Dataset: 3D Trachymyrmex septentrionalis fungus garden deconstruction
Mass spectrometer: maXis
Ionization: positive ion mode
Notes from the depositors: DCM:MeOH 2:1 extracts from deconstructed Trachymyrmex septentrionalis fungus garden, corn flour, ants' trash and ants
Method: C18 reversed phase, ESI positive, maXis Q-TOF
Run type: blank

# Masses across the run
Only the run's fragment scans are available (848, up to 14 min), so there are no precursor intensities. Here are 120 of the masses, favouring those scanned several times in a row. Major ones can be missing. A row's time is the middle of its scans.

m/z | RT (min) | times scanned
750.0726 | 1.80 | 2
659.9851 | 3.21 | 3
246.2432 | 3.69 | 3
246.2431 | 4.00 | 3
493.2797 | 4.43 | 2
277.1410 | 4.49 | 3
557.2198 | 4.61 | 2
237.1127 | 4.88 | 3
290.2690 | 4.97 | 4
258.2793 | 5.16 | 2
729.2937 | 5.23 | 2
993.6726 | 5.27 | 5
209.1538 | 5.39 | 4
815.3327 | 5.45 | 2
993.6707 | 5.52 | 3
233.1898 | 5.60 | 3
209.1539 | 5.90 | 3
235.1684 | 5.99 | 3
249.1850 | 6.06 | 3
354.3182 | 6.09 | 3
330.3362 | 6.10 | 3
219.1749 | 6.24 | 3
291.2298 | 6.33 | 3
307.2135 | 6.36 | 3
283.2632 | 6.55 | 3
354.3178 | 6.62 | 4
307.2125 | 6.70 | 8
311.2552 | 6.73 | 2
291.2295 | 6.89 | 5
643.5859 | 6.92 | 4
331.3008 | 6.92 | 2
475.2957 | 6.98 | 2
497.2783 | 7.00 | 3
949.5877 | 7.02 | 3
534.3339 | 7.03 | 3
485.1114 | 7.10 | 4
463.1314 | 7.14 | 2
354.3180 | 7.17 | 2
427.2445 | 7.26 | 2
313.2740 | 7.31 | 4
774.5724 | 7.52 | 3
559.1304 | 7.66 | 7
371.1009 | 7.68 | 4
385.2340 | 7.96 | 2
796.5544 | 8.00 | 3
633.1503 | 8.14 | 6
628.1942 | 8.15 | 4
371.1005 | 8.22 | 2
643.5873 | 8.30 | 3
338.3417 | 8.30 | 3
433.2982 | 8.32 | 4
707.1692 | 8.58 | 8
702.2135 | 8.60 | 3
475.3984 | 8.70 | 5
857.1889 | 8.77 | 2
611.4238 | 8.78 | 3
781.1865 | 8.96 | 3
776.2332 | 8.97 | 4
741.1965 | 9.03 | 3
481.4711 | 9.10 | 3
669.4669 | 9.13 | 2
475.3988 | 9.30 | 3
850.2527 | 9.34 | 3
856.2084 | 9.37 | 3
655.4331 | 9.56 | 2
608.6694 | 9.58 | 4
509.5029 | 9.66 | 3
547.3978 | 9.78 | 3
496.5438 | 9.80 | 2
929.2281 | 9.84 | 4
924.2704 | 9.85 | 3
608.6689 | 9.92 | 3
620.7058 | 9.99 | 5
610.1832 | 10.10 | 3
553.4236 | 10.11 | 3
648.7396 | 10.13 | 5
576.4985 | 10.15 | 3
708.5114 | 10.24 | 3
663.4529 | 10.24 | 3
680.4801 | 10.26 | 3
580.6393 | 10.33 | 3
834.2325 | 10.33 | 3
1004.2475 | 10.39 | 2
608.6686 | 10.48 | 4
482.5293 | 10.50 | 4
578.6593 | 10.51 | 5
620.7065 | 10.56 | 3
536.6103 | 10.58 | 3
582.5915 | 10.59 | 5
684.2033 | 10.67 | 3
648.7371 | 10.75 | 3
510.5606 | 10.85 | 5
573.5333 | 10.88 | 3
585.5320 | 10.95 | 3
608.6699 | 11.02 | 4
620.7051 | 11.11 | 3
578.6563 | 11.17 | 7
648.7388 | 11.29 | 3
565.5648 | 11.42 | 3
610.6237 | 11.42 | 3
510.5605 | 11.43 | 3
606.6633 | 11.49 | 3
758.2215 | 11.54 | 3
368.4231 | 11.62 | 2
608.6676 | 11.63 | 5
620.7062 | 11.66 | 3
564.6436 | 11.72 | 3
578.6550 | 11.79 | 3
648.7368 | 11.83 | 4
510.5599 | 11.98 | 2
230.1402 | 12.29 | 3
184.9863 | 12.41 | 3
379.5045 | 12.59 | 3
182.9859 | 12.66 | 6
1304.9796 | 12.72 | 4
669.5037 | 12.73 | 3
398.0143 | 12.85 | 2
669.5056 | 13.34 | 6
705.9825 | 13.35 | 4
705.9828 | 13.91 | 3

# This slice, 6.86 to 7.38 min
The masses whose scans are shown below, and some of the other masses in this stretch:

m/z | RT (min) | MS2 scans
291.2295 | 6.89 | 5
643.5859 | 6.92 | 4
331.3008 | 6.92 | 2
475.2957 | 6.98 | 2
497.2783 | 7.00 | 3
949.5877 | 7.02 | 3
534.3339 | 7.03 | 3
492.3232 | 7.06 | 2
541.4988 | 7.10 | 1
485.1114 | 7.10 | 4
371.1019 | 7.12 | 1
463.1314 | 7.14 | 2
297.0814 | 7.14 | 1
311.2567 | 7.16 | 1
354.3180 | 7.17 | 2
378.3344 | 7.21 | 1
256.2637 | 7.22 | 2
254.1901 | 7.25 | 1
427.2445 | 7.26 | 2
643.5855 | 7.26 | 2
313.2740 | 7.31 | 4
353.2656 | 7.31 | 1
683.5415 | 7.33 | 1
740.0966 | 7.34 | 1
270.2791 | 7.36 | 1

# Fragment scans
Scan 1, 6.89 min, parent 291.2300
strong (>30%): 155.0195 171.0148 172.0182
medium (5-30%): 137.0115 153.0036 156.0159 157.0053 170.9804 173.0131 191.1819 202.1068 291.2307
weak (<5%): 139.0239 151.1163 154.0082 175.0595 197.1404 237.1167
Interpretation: Tentative composition C19H31O2+. A better scan would help confirm this. Much of the strong signal is not assigned to this ion.

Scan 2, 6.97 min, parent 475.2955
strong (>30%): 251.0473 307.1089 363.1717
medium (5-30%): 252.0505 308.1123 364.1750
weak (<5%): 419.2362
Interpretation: Peaks explained: 363.1717 C20H28O4P+, 307.1089 C16H20O4P+, 251.0473 C12H12O4P+. Likely formula C28H43O4P ([M+H]+, ion C28H44O4P+). Class: Organic phosphoric acids and derivatives.

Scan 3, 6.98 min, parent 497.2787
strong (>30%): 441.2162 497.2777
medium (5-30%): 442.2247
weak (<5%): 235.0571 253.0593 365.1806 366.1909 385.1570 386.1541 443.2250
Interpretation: Elutes with scan 2, and together they fit one molecule, C28H43O4P, as [M+H]+ there and [M+Na]+ here. Going by this scan only: Losses from the precursor: C4H8 to 441.2162. [M+H]+ of C24H40N4O5S; best candidate, uncertain: Cc1c(C)c(S(=O)(=O)NC(N)=NCCCC(N)C(=O)OC(C)(C)C)c(C)c2c1OC(C)(C)CC2. A better scan would help confirm this.
Structure candidates for C24H40N4O5S [M+H]+, most likely first: Cc1c(C)c(S(=O)(=O)NC(N)=NCCCC(N)C(=O)OC(C)(C)C)c(C)c2c1OC(C)(C)CC2: 0.54 | none of these: 0.46

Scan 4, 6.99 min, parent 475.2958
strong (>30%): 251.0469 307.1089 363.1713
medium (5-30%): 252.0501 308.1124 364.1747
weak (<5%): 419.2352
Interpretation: Likely formula C28H43O4P ([M+H]+, ion C28H44O4P+). Class: Organic phosphoric acids and derivatives.

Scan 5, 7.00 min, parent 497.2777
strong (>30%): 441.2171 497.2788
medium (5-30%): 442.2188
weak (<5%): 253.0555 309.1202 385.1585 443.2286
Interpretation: Appears at about the same time as scan 2, and together they fit one molecule, C28H43O4P, as [M+H]+ there and [M+Na]+ here. From this scan alone: Losses from the precursor: C4H8 to 441.2171. [M+H]+ of C24H40N4O5S; best candidate, uncertain: Cc1c(C)c(S(=O)(=O)NC(N)=NCCCC(N)C(=O)OC(C)(C)C)c(C)c2c1OC(C)(C)CC2. A better scan would help confirm this.
Structure candidates for C24H40N4O5S [M+H]+, most likely first: Cc1c(C)c(S(=O)(=O)NC(N)=NCCCC(N)C(=O)OC(C)(C)C)c(C)c2c1OC(C)(C)CC2: 0.54 | none of these: 0.46

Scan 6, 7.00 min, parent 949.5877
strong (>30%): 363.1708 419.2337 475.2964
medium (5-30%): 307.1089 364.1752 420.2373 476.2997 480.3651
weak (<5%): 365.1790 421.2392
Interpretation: Appears at about the same time as scan 2, and the two masses fit one molecule, C28H43O4P, as [M+H]+ there and [2M+H]+ here. So this ion is probably C56H87O8P2+.

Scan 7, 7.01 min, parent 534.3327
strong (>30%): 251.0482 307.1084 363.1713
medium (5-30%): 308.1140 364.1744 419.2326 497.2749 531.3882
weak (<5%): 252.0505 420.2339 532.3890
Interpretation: Likely formula C30H45O5P ([M+NH4]+, ion C30H49NO5P+).
Structure candidates for C30H45O5P [M+NH4]+, most likely first: CC(=O)OP(=O)(Oc1ccc(C(C)(C)C)cc1C(C)(C)C)Oc1ccc(C(C)(C)C)cc1C(C)(C)C (in silico): 0.22 | none of these: 0.78

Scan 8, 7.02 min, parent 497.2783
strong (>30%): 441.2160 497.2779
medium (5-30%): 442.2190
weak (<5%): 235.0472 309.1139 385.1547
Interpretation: Elutes with scan 2, and the two masses fit one molecule, C28H43O4P, as [M+H]+ there and [M+Na]+ here. Going by this scan only: Losses from the precursor: C4H8 to 441.2160. [M+H]+ of C24H40N4O5S; best candidate, uncertain: Cc1c(C)c(S(=O)(=O)NC(N)=NCCCC(N)C(=O)OC(C)(C)C)c(C)c2c1OC(C)(C)CC2. A better scan would help confirm this.
Structure candidates for C24H40N4O5S [M+H]+, most likely first: Cc1c(C)c(S(=O)(=O)NC(N)=NCCCC(N)C(=O)OC(C)(C)C)c(C)c2c1OC(C)(C)CC2: 0.54 | none of these: 0.46

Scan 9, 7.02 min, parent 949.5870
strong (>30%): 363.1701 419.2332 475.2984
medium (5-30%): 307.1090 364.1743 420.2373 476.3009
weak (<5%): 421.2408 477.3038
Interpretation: Comes out with scan 2, and together they fit one molecule, C28H43O4P, as [M+H]+ there and [2M+H]+ here. That would make the ion C56H87O8P2+.

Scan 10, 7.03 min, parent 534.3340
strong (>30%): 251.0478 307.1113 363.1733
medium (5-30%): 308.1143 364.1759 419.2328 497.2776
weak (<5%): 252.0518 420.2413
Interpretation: Likely formula C30H45O5P ([M+NH4]+, ion C30H49NO5P+).
Structure candidates for C30H45O5P [M+NH4]+, most likely first: CC(=O)OP(=O)(Oc1ccc(C(C)(C)C)cc1C(C)(C)C)Oc1ccc(C(C)(C)C)cc1C(C)(C)C (in silico): 0.22 | none of these: 0.78

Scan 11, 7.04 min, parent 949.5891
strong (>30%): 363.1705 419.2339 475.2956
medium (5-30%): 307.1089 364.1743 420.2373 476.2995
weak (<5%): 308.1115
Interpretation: Appears at about the same time as scan 2, and the two masses fit one molecule, C28H43O4P, as [M+H]+ there and [2M+H]+ here. The ion is then C56H87O8P2+.

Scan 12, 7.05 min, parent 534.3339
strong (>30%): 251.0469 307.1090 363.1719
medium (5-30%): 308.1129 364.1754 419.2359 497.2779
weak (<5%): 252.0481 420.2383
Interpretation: Assigned ions: 419.2359 C24H36O4P+, 363.1719 C20H28O4P+, 307.1090 C16H20O4P+, 251.0469 C12H12O4P+. Likely formula C30H45O5P ([M+NH4]+, ion C30H49NO5P+).
Structure candidates for C30H45O5P [M+NH4]+, most likely first: CC(=O)OP(=O)(Oc1ccc(C(C)(C)C)cc1C(C)(C)C)Oc1ccc(C(C)(C)C)cc1C(C)(C)C (in silico): 0.22 | none of these: 0.78

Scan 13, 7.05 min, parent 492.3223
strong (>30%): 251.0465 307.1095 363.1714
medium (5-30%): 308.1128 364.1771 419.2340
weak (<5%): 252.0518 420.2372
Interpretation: Comes out with scan 2, and the two masses fit one molecule, C28H43O4P, as [M+H]+ there and [M+NH4]+ here. Fragment formulas: 363.1714 C20H28O4P+, 307.1095 C16H20O4P+, 251.0465 C12H12O4P+. [M+NH4]+ of C28H43O4P; best candidate, uncertain: bis(2,4-ditert-butylphenyl) hydrogen phosphate, CC(C)(C)c1ccc(OP(=O)(O)Oc2ccc(C(C)(C)C)cc2C(C)(C)C)c(C(C)(C)C)c1. Class: Organic phosphoric acids and derivatives.
Structure candidates for C28H43O4P [M+NH4]+, most likely first: bis(2,4-ditert-butylphenyl) hydrogen phosphate, CC(C)(C)c1ccc(OP(=O)(O)Oc2ccc(C(C)(C)C)cc2C(C)(C)C)c(C(C)(C)C)c1: 0.63 | bis(2,6-ditert-butylphenyl) hydrogen phosphate, CC(C)(C)c1cccc(C(C)(C)C)c1OP(=O)(O)Oc1c(C(C)(C)C)cccc1C(C)(C)C: 0.04 | bis(3,5-ditert-butylphenyl) hydrogen phosphate, CC(C)(C)c1cc(OP(=O)(O)Oc2cc(C(C)(C)C)cc(C(C)(C)C)c2)cc(C(C)(C)C)c1: 0.03 | none of these: 0.30

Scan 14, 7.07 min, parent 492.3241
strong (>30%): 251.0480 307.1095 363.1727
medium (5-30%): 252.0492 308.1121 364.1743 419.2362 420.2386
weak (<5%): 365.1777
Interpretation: Comes out with scan 2, and the two masses fit one molecule, C28H43O4P, as [M+H]+ there and [M+NH4]+ here. Assigned ions: 363.1727 C20H28O4P+, 307.1095 C16H20O4P+. [M+NH4]+ of C28H43O4P; best candidate, uncertain: bis(2,4-ditert-butylphenyl) hydrogen phosphate, CC(C)(C)c1ccc(OP(=O)(O)Oc2ccc(C(C)(C)C)cc2C(C)(C)C)c(C(C)(C)C)c1. Class: Organic phosphoric acids and derivatives.
Structure candidates for C28H43O4P [M+NH4]+, most likely first: bis(2,4-ditert-butylphenyl) hydrogen phosphate, CC(C)(C)c1ccc(OP(=O)(O)Oc2ccc(C(C)(C)C)cc2C(C)(C)C)c(C(C)(C)C)c1: 0.63 | bis(2,6-ditert-butylphenyl) hydrogen phosphate, CC(C)(C)c1cccc(C(C)(C)C)c1OP(=O)(O)Oc1c(C(C)(C)C)cccc1C(C)(C)C: 0.04 | bis(3,5-ditert-butylphenyl) hydrogen phosphate, CC(C)(C)c1cc(OP(=O)(O)Oc2cc(C(C)(C)C)cc(C(C)(C)C)c2)cc(C(C)(C)C)c1: 0.03 | none of these: 0.30

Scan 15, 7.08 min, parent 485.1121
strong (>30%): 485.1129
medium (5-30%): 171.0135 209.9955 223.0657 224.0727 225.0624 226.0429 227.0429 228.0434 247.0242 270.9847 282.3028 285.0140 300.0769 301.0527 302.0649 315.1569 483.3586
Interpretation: Tentative composition C23H21F3N2NaO3S+. This ion alone may not settle the call.

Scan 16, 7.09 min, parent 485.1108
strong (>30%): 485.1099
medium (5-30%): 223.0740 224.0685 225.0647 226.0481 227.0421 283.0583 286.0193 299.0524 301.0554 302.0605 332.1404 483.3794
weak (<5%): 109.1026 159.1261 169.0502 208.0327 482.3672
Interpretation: Composition C23H21F3N2NaO3S+; not identified further. This ion alone may not settle the call.

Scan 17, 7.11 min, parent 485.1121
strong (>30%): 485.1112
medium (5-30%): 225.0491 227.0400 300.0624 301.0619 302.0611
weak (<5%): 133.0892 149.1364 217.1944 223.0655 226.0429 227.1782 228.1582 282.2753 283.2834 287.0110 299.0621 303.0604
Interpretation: Composition C23H21F3N2NaO3S+; not identified further. This ion alone may not settle the call.

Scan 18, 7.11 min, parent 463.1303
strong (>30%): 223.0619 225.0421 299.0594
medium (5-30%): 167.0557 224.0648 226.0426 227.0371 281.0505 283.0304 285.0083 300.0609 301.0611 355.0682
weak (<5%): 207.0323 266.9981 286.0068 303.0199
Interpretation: Likely siloxane background ion.

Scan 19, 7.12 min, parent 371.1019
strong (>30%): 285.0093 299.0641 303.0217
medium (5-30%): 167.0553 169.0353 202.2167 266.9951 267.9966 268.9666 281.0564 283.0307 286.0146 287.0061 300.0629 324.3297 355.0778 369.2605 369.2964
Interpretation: Likely siloxane background ion.

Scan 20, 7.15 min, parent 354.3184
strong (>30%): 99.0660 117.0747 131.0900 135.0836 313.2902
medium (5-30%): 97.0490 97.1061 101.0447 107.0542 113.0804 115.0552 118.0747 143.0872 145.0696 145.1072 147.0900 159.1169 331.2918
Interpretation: Small ions: 115.0552 C9H7+, 99.0660 C3H7N4+.

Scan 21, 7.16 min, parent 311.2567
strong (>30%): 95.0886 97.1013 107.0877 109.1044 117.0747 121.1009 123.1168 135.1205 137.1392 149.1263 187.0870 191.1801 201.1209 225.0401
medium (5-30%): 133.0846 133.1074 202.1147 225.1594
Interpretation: Small ions: 123.1168 C9H15+, 121.1009 C9H13+, 97.1013 C7H13+.

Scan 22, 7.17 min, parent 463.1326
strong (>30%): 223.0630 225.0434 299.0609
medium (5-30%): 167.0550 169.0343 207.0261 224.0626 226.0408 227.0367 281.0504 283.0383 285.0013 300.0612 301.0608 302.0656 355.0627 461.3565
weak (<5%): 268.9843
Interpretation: Likely siloxane background ion.

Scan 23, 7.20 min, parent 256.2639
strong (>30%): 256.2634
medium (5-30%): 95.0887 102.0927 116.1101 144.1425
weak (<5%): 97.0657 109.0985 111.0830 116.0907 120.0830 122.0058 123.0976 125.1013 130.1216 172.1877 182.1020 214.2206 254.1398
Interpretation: Tentative composition C16H34NO+.

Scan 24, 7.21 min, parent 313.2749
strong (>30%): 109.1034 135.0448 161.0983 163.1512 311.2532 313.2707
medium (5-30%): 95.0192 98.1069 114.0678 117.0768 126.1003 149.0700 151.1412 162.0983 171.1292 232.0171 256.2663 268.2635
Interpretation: Likely siloxane background ion. A better scan would help confirm this.

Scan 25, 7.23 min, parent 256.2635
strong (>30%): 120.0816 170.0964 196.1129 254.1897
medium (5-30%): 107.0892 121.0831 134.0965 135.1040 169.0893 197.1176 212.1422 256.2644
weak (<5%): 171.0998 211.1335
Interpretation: Tentative composition C16H34NO+. A better scan would help confirm this. Much of the strong signal is not assigned to this ion.

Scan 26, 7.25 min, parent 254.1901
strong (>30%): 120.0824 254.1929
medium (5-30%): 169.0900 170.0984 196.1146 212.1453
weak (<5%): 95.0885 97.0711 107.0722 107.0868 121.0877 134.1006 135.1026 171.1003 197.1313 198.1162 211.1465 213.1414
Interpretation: Losses from the precursor: C3H6 to 212.1453. Small ions: 107.0868 C8H11+.

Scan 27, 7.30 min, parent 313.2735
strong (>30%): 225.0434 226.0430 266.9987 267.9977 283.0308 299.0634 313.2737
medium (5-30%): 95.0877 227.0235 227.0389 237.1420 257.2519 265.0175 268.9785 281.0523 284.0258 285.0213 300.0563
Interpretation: Unassigned.

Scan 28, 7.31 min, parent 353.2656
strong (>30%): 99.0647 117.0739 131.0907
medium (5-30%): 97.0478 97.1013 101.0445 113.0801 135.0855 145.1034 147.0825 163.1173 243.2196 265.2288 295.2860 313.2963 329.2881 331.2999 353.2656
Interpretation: Small ions: 97.1013 C7H13+.

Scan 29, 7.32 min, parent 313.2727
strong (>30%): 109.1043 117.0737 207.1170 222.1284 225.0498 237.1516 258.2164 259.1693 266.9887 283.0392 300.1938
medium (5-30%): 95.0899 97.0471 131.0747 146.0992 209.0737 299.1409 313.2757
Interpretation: Likely siloxane background ion. A better scan would help confirm this.

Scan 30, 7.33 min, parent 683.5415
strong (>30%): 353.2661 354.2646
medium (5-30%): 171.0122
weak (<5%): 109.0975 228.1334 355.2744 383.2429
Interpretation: Tentative composition C38H76NaO8+. This spectrum alone may not be enough to confirm it.

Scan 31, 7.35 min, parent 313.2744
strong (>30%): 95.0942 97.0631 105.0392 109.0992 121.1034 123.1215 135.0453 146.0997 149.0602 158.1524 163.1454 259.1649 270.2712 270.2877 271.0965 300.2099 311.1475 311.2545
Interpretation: Likely siloxane background ion. A better scan would help confirm this.

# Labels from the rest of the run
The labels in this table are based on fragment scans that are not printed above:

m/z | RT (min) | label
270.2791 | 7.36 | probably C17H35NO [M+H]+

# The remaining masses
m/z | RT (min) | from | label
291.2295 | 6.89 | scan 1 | tentatively C19H31O2+ (the spectrum may be mixed)
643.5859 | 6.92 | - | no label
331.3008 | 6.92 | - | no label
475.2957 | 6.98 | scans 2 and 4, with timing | probably [M+H]+ of the molecule that gives 492.3232 (C28H43O4P), usually a lab contaminant
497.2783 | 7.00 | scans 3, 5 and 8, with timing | tentatively Cc1c(C)c(S(=O)(=O)NC(N)=NCCCC(N)C(=O)OC(C)(C)C)c(C)c2c1OC(C)(C)CC2, C24H40N4O5S [M+H]+, though it may just be [M+Na]+ of the molecule that gives 492.3232 (C28H43O4P), usually a lab contaminant
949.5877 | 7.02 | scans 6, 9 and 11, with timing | probably [2M+H]+ of the molecule that gives 492.3232 (C28H43O4P), usually a lab contaminant
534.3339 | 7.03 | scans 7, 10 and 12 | probably C30H45O5P [M+NH4]+
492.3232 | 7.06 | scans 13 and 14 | tentatively bis(2,4-ditert-butylphenyl) hydrogen phosphate, C28H43O4P [M+NH4]+, usually a lab contaminant
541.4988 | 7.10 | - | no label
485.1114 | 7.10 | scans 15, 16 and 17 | tentatively C23H21F3N2NaO3S+
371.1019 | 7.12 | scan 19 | probably a siloxane background ion
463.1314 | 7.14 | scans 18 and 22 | probably a siloxane background ion
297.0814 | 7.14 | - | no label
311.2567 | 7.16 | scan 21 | no label
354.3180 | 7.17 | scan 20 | no label
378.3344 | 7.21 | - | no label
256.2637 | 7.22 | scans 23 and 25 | tentatively C16H34NO+
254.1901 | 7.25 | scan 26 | no label
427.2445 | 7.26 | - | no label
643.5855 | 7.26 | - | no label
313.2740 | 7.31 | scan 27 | no label
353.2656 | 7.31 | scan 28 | no label
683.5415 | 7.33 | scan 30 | tentatively C38H76NaO8+
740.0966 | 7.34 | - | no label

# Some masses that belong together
- At 7.06 min, 3 masses probably come from one molecule, tentatively bis(2,4-ditert-butylphenyl) hydrogen phosphate (C28H43O4P), usually a lab contaminant: 492.3232 [M+NH4]+, 475.2957 [M+H]+ and 949.5877 [2M+H]+.